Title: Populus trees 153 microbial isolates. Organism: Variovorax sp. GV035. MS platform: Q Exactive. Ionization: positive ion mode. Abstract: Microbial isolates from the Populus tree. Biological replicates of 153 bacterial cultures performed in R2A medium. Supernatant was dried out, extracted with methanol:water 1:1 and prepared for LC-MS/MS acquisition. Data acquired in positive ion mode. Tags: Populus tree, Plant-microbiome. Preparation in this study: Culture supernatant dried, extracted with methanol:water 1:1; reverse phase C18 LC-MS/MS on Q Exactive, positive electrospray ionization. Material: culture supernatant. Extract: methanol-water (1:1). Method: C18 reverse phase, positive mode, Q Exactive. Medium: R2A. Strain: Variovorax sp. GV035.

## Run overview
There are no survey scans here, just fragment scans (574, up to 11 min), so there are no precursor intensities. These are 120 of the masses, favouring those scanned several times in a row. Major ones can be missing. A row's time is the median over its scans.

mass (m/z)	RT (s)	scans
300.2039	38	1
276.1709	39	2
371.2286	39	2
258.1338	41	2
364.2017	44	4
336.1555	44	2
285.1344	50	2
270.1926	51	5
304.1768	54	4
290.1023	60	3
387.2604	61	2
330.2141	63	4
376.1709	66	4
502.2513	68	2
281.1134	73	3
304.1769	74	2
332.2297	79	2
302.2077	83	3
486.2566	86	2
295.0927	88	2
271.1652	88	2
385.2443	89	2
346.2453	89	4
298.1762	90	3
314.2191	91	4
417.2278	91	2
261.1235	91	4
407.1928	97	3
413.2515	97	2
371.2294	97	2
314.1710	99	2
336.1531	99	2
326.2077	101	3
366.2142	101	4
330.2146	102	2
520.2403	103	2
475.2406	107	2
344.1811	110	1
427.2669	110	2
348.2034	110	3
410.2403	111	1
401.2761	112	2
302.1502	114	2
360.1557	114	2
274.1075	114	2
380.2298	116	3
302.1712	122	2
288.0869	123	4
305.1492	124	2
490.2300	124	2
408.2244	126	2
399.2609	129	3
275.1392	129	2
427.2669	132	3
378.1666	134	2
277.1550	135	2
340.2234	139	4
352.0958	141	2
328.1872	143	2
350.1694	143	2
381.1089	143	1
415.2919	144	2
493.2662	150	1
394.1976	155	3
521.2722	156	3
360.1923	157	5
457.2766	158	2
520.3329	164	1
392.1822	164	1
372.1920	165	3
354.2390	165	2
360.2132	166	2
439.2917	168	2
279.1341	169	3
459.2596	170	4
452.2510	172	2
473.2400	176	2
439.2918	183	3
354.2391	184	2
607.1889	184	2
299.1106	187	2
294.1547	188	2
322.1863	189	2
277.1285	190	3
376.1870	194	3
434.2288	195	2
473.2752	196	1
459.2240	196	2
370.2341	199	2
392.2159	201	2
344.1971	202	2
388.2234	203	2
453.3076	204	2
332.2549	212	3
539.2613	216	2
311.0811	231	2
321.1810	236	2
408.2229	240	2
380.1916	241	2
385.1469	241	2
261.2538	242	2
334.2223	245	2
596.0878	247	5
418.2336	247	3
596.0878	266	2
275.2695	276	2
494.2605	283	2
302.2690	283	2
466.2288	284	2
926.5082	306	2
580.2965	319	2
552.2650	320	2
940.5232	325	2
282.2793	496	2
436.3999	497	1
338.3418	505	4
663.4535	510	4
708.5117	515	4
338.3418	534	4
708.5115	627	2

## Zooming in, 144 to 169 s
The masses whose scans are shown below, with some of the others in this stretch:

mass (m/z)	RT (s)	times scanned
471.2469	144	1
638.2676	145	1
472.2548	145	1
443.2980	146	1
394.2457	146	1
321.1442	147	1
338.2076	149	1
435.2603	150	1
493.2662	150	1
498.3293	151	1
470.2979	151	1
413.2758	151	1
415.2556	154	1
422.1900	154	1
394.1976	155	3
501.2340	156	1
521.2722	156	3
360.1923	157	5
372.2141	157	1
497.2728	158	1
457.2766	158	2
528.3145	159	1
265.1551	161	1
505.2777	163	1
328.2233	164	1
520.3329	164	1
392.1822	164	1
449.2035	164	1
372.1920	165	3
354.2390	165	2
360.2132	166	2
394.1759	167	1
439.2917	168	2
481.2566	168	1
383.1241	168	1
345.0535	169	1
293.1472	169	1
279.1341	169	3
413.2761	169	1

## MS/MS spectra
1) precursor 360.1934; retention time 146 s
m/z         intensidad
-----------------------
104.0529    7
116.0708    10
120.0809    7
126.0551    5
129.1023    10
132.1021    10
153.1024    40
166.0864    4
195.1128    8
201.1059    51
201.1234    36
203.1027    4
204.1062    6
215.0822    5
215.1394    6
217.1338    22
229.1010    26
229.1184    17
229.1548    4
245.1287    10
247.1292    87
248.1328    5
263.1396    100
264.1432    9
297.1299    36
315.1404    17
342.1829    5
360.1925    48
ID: Best ion formula, uncertain: C19H26N3O4+. This scan alone may not settle the call. Estimated probability 0.51.
Peak assignments:
- m/z 116.0708 C5H10NO2+
- m/z 126.0551 C6H8NO2+
- m/z 132.1021 C6H14NO2+
- m/z 153.1024 C8H13N2O+
- m/z 195.1128 C10H15N2O2+
- m/z 201.1234 C9H17N2O3+
- m/z 203.1027 C8H15N2O4+
- m/z 215.0822 C12H11N2O2+
- m/z 215.1394 C10H19N2O3+
- m/z 217.1338 C13H17N2O+
- m/z 229.1010 C18H13+
- m/z 229.1184 C10H17N2O4+
- m/z 229.1548 C11H21N2O3+
- m/z 245.1287 C14H17N2O2+
- m/z 263.1396 C14H19N2O3+ (C5H7NO lost)
- m/z 342.1829 C19H24N3O3+ (H2O lost)
- m/z 360.1925 precursor

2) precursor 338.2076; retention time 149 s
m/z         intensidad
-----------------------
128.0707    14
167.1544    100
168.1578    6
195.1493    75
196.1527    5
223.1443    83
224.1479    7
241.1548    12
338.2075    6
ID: Likely formula C17H27N3O4 ([M+H]+, ion C17H28N3O4+). Estimated probability 0.89.
Peak assignments:
- m/z 128.0707 C6H10NO2+
- m/z 167.1544 C10H19N2+
- m/z 195.1493 C11H19N2O+
- m/z 223.1443 C12H19N2O2+
- m/z 241.1548 C12H21N2O3+ (C5H7NO lost)
- m/z 338.2075 precursor

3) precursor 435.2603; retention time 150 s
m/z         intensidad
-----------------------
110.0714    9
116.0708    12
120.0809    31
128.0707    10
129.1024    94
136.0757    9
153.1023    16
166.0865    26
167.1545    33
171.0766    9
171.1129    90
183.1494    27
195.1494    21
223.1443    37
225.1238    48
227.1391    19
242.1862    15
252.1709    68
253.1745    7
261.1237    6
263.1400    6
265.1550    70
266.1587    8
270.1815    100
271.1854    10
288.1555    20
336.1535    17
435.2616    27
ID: Likely formula C22H34N4O5 ([M+H]+, ion C22H35N4O5+). Estimated probability 1.00.
Peak assignments:
- m/z 110.0714 C5H8N3+
- m/z 116.0708 C5H10NO2+
- m/z 128.0707 C6H10NO2+
- m/z 136.0757 C8H10NO+
- m/z 153.1023 C8H13N2O+
- m/z 166.0865 C9H12NO2+
- m/z 167.1545 C10H19N2+
- m/z 171.0766 C7H11N2O3+
- m/z 171.1129 C8H15N2O2+
- m/z 183.1494 C10H19N2O+
- m/z 195.1494 C11H19N2O+
- m/z 223.1443 C12H19N2O2+
- m/z 225.1238 C11H17N2O3+
- m/z 227.1391 C11H19N2O3+
- m/z 242.1862 C12H24N3O2+
- m/z 252.1709 C13H22N3O2+
- m/z 261.1237 C14H17N2O3+
- m/z 263.1400 C14H19N2O3+
- m/z 265.1550 C14H21N2O3+
- m/z 270.1815 C13H24N3O3+
- m/z 288.1555 C12H22N3O5+
- m/z 435.2616 precursor

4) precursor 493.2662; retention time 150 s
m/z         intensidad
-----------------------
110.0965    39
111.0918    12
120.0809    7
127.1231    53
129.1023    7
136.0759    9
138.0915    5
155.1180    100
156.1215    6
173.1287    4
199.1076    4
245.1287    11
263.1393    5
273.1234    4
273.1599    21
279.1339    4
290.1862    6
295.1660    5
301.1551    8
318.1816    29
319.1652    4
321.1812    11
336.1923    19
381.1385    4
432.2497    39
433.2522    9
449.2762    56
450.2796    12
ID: Neutral losses: CO2 to 449.2762. Low-mass fragments fit 155.1180 C8H15N2O+, 136.0759 C8H10NO+, 127.1231 C7H15N2+, 111.0918 C6H11N2+, 110.0965 C7H12N+. Tentative formulas, best first: C24H37N4O7+, score 0.29.

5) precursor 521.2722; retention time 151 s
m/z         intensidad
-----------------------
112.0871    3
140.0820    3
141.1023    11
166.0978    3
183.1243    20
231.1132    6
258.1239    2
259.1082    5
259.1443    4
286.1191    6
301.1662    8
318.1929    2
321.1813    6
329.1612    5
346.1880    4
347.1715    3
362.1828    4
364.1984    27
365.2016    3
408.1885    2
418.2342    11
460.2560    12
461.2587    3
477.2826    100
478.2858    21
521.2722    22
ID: Best ion formula, uncertain: C24H37N6O7+. Estimated probability 0.60.
Peak assignments:
- m/z 141.1023 C7H13N2O+
- m/z 183.1243 C8H15N4O+
- m/z 231.1132 C13H15N2O2+
- m/z 259.1082 C14H15N2O3+
- m/z 259.1443 C15H19N2O2+
- m/z 286.1191 C15H16N3O3+
- m/z 301.1662 C16H21N4O2+
- m/z 321.1813 C17H25N2O4+
- m/z 329.1612 C17H21N4O3+
- m/z 346.1880 C17H24N5O3+
- m/z 364.1984 C17H26N5O4+
- m/z 418.2342 C22H32N3O5+
- m/z 460.2560 C23H34N5O5+ (CH3NO2 lost)
- m/z 477.2826 C23H37N6O5+ (CO2 lost)
- m/z 521.2722 precursor

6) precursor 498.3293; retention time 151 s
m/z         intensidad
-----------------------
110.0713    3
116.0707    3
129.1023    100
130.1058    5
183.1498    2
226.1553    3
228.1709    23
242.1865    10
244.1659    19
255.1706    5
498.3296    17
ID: Composition C24H44N5O6+; not identified further. This scan alone may not settle the call. Estimated probability 0.92.
Peak assignments:
- m/z 228.1709 C11H22N3O2+
- m/z 242.1865 C12H24N3O2+
- m/z 244.1659 C11H22N3O3+
- m/z 255.1706 C13H23N2O3+
- m/z 498.3296 precursor

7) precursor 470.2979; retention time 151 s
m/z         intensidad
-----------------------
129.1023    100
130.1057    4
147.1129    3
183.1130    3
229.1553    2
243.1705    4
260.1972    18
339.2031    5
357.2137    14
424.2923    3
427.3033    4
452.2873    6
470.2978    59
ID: Composition C22H40N5O6+; not identified further. Estimated probability 0.91.
Peak assignments:
- m/z 243.1705 C12H23N2O3+
- m/z 260.1972 C12H26N3O3+
- m/z 339.2031 C16H27N4O4+
- m/z 357.2137 C16H29N4O5+
- m/z 452.2873 C22H38N5O5+ (H2O lost)
- m/z 470.2978 precursor

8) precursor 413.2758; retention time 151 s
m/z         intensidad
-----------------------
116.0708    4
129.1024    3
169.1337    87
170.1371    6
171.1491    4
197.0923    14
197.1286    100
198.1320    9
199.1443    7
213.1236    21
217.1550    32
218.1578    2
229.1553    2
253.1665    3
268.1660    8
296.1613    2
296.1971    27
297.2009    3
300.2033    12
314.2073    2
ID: Likely formula C20H36N4O5 ([M+H]+, ion C20H37N4O5+). Estimated probability 0.98. Likely class: Polypeptides.
Peak assignments:
- m/z 169.1337 C9H17N2O+
- m/z 197.0923 C9H13N2O3+
- m/z 197.1286 C10H17N2O2+
- m/z 199.1443 C10H19N2O2+
- m/z 213.1236 C10H17N2O3+
- m/z 217.1550 C10H21N2O3+
- m/z 268.1660 C13H22N3O3+
- m/z 296.1971 C15H26N3O3+
Chance of each structure for C20H36N4O5 [M+H]+:
- CC(C)C(NC(=O)C(NC(=O)C(NC(=O)C1CCCN1)C(C)C)C(C)C)C(=O)O (in silico): 0.19
- other: 0.81

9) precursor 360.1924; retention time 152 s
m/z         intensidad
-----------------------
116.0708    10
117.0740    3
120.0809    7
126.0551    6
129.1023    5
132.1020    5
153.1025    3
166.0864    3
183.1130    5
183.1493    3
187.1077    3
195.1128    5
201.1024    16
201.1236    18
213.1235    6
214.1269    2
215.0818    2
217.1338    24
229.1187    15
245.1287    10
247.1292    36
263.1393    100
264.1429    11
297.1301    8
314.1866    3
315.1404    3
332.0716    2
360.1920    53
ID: [M+H]+ of C19H25N3O4; a weak lead is Pro-Pro-Phe, O=C(O)C(Cc1ccccc1)NC(=O)C1CCCN1C(=O)C1CCCN1 or something close to it. Estimated probability 0.52. Likely class: Polypeptides.
Peak assignments:
- m/z 116.0708 C5H10NO2+
- m/z 126.0551 C6H8NO2+
- m/z 132.1020 C6H14NO2+
- m/z 183.1130 C9H15N2O2+
- m/z 195.1128 C10H15N2O2+
- m/z 201.1024 C12H13N2O+
- m/z 201.1236 C9H17N2O3+
- m/z 213.1235 C10H17N2O3+
- m/z 217.1338 C13H17N2O+
- m/z 229.1187 C10H17N2O4+
- m/z 245.1287 C14H17N2O2+
- m/z 263.1393 C14H19N2O3+ (C5H7NO lost)
- m/z 360.1920 precursor

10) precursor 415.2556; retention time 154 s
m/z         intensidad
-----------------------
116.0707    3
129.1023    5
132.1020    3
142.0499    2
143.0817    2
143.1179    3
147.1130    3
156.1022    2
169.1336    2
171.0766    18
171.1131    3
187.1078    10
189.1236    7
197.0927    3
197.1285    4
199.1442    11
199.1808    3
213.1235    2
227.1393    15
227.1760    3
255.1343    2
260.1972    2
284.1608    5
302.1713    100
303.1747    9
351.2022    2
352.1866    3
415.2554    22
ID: Likely formula C19H34N4O6 ([M+H]+, ion C19H35N4O6+). Estimated probability 0.93.
Peak assignments:
- m/z 171.0766 C7H11N2O3+
- m/z 187.1078 C8H15N2O3+
- m/z 189.1236 C8H17N2O3+
- m/z 199.1442 C10H19N2O2+
- m/z 227.1393 C11H19N2O3+
- m/z 284.1608 C13H22N3O4+
- m/z 302.1713 C13H24N3O5+
- m/z 415.2554 precursor

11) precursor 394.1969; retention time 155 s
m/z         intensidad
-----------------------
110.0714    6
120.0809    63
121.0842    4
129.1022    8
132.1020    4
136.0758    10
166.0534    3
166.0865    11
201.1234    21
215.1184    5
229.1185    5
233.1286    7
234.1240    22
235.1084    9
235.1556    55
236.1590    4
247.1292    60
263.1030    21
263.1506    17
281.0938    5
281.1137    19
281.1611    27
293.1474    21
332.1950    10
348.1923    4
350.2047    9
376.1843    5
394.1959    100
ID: Likely formula C19H27N3O6 ([M+H]+, ion C19H28N3O6+). Estimated probability 0.99.
Peak assignments:
- m/z 110.0714 C5H8N3+
- m/z 132.1020 C6H14NO2+
- m/z 136.0758 C8H10NO+
- m/z 166.0865 C9H12NO2+
- m/z 201.1234 C9H17N2O3+
- m/z 215.1184 C13H15N2O+
- m/z 229.1185 C10H17N2O4+
- m/z 233.1286 C13H17N2O2+
- m/z 234.1240 C12H16N3O2+
- m/z 235.1084 C12H15N2O3+
- m/z 247.1292 C10H19N2O5+
- m/z 263.1030 C13H15N2O4+
- m/z 281.1137 C13H17N2O5+
- m/z 348.1923 C18H26N3O4+ (CH2O2 lost)
- m/z 394.1959 precursor

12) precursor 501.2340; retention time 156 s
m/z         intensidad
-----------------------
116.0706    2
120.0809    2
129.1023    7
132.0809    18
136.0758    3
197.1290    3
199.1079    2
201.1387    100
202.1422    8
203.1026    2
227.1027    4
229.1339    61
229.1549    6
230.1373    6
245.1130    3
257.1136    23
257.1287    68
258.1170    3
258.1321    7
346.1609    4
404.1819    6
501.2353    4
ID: Best ion formula, uncertain: C25H33N4O7+. Estimated probability 0.59.
Peak assignments:
- m/z 132.0809 C9H10N+
- m/z 201.1387 C13H17N2+
- m/z 227.1027 C10H15N2O4+
- m/z 229.1339 C14H17N2O+
- m/z 229.1549 C11H21N2O3+
- m/z 257.1136 C11H17N2O5+
- m/z 257.1287 C15H17N2O2+
- m/z 346.1609 C14H24N3O7+
- m/z 404.1819 C20H26N3O6+ (C5H7NO lost)
- m/z 501.2353 precursor

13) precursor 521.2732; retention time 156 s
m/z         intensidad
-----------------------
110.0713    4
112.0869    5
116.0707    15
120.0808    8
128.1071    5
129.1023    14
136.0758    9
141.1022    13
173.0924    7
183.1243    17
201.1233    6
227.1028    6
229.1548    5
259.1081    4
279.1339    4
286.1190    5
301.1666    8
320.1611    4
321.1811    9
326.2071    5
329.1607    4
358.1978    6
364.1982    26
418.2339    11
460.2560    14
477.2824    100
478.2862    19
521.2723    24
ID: Best ion formula, uncertain: C24H37N6O7+. Estimated probability 0.60.
Peak assignments:
- m/z 110.0713 C5H8N3+
- m/z 112.0869 C5H10N3+
- m/z 116.0707 C5H10NO2+
- m/z 128.1071 C7H14NO+
- m/z 136.0758 C8H10NO+
- m/z 141.1022 C7H13N2O+
- m/z 173.0924 C7H13N2O3+
- m/z 183.1243 C8H15N4O+
- m/z 201.1233 C9H17N2O3+
- m/z 227.1028 C10H15N2O4+
- m/z 229.1548 C11H21N2O3+
- m/z 279.1339 C14H19N2O4+
- m/z 286.1190 C15H16N3O3+
- m/z 301.1666 C16H21N4O2+
- m/z 320.1611 C16H22N3O4+
- m/z 321.1811 C17H25N2O4+
- m/z 326.2071 C16H28N3O4+
- m/z 358.1978 C16H28N3O6+
- m/z 364.1982 C17H26N5O4+
- m/z 418.2339 C22H32N3O5+
- m/z 460.2560 C23H34N5O5+ (CH3NO2 lost)
- m/z 477.2824 C23H37N6O5+ (CO2 lost)
- m/z 521.2723 precursor

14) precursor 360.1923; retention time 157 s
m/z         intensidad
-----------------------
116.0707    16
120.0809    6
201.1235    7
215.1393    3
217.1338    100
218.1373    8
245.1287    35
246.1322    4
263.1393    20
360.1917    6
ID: [M+H]+ of C19H25N3O4; probably Pro-Phe-Pro, O=C(NC(Cc1ccccc1)C(=O)N1CCCC1C(=O)O)C1CCCN1 or a near isomer. Estimated probability 0.73.
Peak assignments:
- m/z 116.0707 C5H10NO2+
- m/z 201.1235 C9H17N2O3+
- m/z 217.1338 C13H17N2O+
- m/z 245.1287 C14H17N2O2+
- m/z 263.1393 C14H19N2O3+ (C5H7NO lost)
- m/z 360.1917 precursor

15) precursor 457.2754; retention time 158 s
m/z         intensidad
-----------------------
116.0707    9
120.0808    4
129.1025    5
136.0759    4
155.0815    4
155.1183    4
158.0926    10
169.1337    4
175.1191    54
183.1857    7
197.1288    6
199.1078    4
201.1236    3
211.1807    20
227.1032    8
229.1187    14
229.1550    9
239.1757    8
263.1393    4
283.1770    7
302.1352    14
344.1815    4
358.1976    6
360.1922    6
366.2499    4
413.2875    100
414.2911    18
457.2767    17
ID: Low-mass fragments fit 158.0926 C6H12N3O2+, 116.0707 C5H10NO2+.

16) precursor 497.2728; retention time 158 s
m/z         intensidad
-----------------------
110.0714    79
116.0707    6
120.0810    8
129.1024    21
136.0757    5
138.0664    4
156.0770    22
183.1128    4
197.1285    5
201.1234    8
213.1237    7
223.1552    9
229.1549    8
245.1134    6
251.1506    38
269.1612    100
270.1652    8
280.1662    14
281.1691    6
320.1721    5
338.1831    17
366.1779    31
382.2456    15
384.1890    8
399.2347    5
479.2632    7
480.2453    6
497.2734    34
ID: Likely formula C22H36N6O7 ([M+H]+, ion C22H37N6O7+). Estimated probability 0.98. Likely class: Polypeptides.
Peak assignments:
- m/z 110.0714 C5H8N3+
- m/z 116.0707 C5H10NO2+
- m/z 136.0757 C8H10NO+
- m/z 138.0664 C6H8N3O+
- m/z 156.0770 C6H10N3O2+
- m/z 183.1128 C9H15N2O2+
- m/z 197.1285 C10H17N2O2+
- m/z 201.1234 C9H17N2O3+
- m/z 213.1237 C10H17N2O3+
- m/z 223.1552 C11H19N4O+
- m/z 229.1549 C11H21N2O3+
- m/z 245.1134 C10H17N2O5+
- m/z 251.1506 C12H19N4O2+
- m/z 269.1612 C12H21N4O3+
- m/z 280.1662 C14H22N3O3+
- m/z 320.1721 C15H22N5O3+
- m/z 338.1831 C15H24N5O4+
- m/z 366.1779 C16H24N5O5+
- m/z 382.2456 C18H32N5O4+
- m/z 384.1890 C16H26N5O6+
- m/z 399.2347 C17H31N6O5+ (C5H6O2 lost)
- m/z 479.2632 C22H35N6O6+ (H2O lost)
- m/z 480.2453 C22H34N5O7+ (NH3 lost)
- m/z 497.2734 precursor

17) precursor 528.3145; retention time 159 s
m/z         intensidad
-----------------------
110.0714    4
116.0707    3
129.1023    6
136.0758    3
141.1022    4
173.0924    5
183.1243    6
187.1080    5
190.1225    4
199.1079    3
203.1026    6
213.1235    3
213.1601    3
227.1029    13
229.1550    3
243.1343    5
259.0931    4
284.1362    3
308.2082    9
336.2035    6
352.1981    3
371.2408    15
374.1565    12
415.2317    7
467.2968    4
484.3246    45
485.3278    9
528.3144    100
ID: Neutral losses: CO2 to 484.3246. Low-mass fragments fit 173.0924 C7H13N2O3+, 141.1022 C7H13N2O+, 136.0758 C8H10NO+, 116.0707 C5H10NO2+, 110.0714 C5H8N3+.

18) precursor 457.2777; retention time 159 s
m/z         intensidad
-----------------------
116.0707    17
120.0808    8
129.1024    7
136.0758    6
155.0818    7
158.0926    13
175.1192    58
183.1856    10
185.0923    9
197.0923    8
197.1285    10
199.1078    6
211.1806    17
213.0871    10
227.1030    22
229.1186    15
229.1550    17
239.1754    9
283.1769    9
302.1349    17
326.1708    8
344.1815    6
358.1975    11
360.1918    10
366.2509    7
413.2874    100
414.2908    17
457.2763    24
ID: Neutral losses: CO2 to 413.2874. Low-mass fragments fit 158.0926 C6H12N3O2+, 155.0818 C7H11N2O2+, 136.0758 C8H10NO+, 116.0707 C5H10NO2+. Tentative formulas, best first: C20H37N6O6+, score 0.15.

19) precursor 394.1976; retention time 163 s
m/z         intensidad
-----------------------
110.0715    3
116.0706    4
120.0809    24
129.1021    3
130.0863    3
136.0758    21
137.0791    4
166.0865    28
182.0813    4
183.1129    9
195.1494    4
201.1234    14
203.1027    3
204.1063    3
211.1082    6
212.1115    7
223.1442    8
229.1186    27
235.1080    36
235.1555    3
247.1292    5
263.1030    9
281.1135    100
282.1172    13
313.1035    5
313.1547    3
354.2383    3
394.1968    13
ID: [M+H]+ of C19H27N3O6; a weak lead is Leu-Asp-Phe, CC(C)CC(N)C(=O)NC(CC(=O)O)C(=O)NC(Cc1ccccc1)C(=O)O or something close to it. Estimated probability 0.51.
Peak assignments:
- m/z 136.0758 C8H10NO+
- m/z 166.0865 C9H12NO2+
- m/z 183.1129 C9H15N2O2+
- m/z 195.1494 C11H19N2O+
- m/z 201.1234 C9H17N2O3+
- m/z 211.1082 C10H15N2O3+
- m/z 223.1442 C12H19N2O2+
- m/z 229.1186 C10H17N2O4+
- m/z 235.1080 C12H15N2O3+
- m/z 247.1292 C10H19N2O5+
- m/z 263.1030 C13H15N2O4+
- m/z 281.1135 C13H17N2O5+
- m/z 394.1968 precursor

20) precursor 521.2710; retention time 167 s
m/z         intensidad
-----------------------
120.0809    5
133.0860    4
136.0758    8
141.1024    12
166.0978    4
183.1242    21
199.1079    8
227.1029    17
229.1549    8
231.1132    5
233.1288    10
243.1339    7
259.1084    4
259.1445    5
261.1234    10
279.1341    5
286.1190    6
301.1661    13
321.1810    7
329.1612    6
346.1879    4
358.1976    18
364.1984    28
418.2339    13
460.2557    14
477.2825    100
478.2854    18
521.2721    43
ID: Best ion formula, uncertain: C24H37N6O7+. This scan alone may not settle the call. Estimated probability 0.80.
Peak assignments:
- m/z 136.0758 C8H10NO+
- m/z 141.1024 C7H13N2O+
- m/z 183.1242 C8H15N4O+
- m/z 199.1079 C9H15N2O3+
- m/z 227.1029 C10H15N2O4+
- m/z 229.1549 C11H21N2O3+
- m/z 231.1132 C13H15N2O2+
- m/z 233.1288 C13H17N2O2+
- m/z 243.1339 C11H19N2O4+
- m/z 259.1445 C15H19N2O2+
- m/z 261.1234 C14H17N2O3+
- m/z 279.1341 C14H19N2O4+
- m/z 286.1190 C15H16N3O3+
- m/z 301.1661 C16H21N4O2+
- m/z 321.1810 C17H25N2O4+
- m/z 329.1612 C17H21N4O3+
- m/z 346.1879 C17H24N5O3+
- m/z 358.1976 C16H28N3O6+
- m/z 364.1984 C17H26N5O4+
- m/z 418.2339 C22H32N3O5+
- m/z 460.2557 C23H34N5O5+ (CH3NO2 lost)
- m/z 477.2825 C23H37N6O5+ (CO2 lost)
- m/z 521.2721 precursor

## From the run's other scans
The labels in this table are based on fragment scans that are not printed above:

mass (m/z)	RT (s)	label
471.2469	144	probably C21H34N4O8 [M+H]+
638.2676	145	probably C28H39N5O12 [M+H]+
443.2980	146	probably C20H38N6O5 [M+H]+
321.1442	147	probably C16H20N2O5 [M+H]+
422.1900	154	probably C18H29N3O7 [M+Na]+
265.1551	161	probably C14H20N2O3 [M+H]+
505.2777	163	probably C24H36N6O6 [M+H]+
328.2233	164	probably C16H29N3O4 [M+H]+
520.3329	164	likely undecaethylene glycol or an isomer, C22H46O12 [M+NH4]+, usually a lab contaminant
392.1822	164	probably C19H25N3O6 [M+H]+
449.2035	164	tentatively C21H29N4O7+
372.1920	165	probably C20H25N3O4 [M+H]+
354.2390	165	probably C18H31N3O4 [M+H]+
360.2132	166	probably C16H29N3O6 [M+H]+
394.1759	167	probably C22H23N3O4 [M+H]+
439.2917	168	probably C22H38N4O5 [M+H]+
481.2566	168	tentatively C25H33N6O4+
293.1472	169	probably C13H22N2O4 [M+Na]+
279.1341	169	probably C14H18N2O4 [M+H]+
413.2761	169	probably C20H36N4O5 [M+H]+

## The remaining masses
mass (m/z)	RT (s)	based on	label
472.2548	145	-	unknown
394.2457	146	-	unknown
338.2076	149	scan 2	probably C17H27N3O4 [M+H]+
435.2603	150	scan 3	probably C22H34N4O5 [M+H]+
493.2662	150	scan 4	unknown
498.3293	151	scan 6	probably C24H44N5O6+
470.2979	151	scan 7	C22H40N5O6+
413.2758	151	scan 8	probably C20H36N4O5 [M+H]+
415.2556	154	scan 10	probably C19H34N4O6 [M+H]+
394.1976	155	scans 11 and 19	tentatively Leu-Asp-Phe or an isomer, C19H27N3O6 [M+H]+
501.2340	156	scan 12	tentatively C25H33N4O7+
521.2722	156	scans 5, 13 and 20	tentatively C24H37N6O7+
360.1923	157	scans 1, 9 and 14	likely Pro-Phe-Pro or an isomer, C19H25N3O4 [M+H]+
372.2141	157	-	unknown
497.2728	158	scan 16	probably C22H36N6O7 [M+H]+
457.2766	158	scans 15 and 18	unknown
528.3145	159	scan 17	unknown
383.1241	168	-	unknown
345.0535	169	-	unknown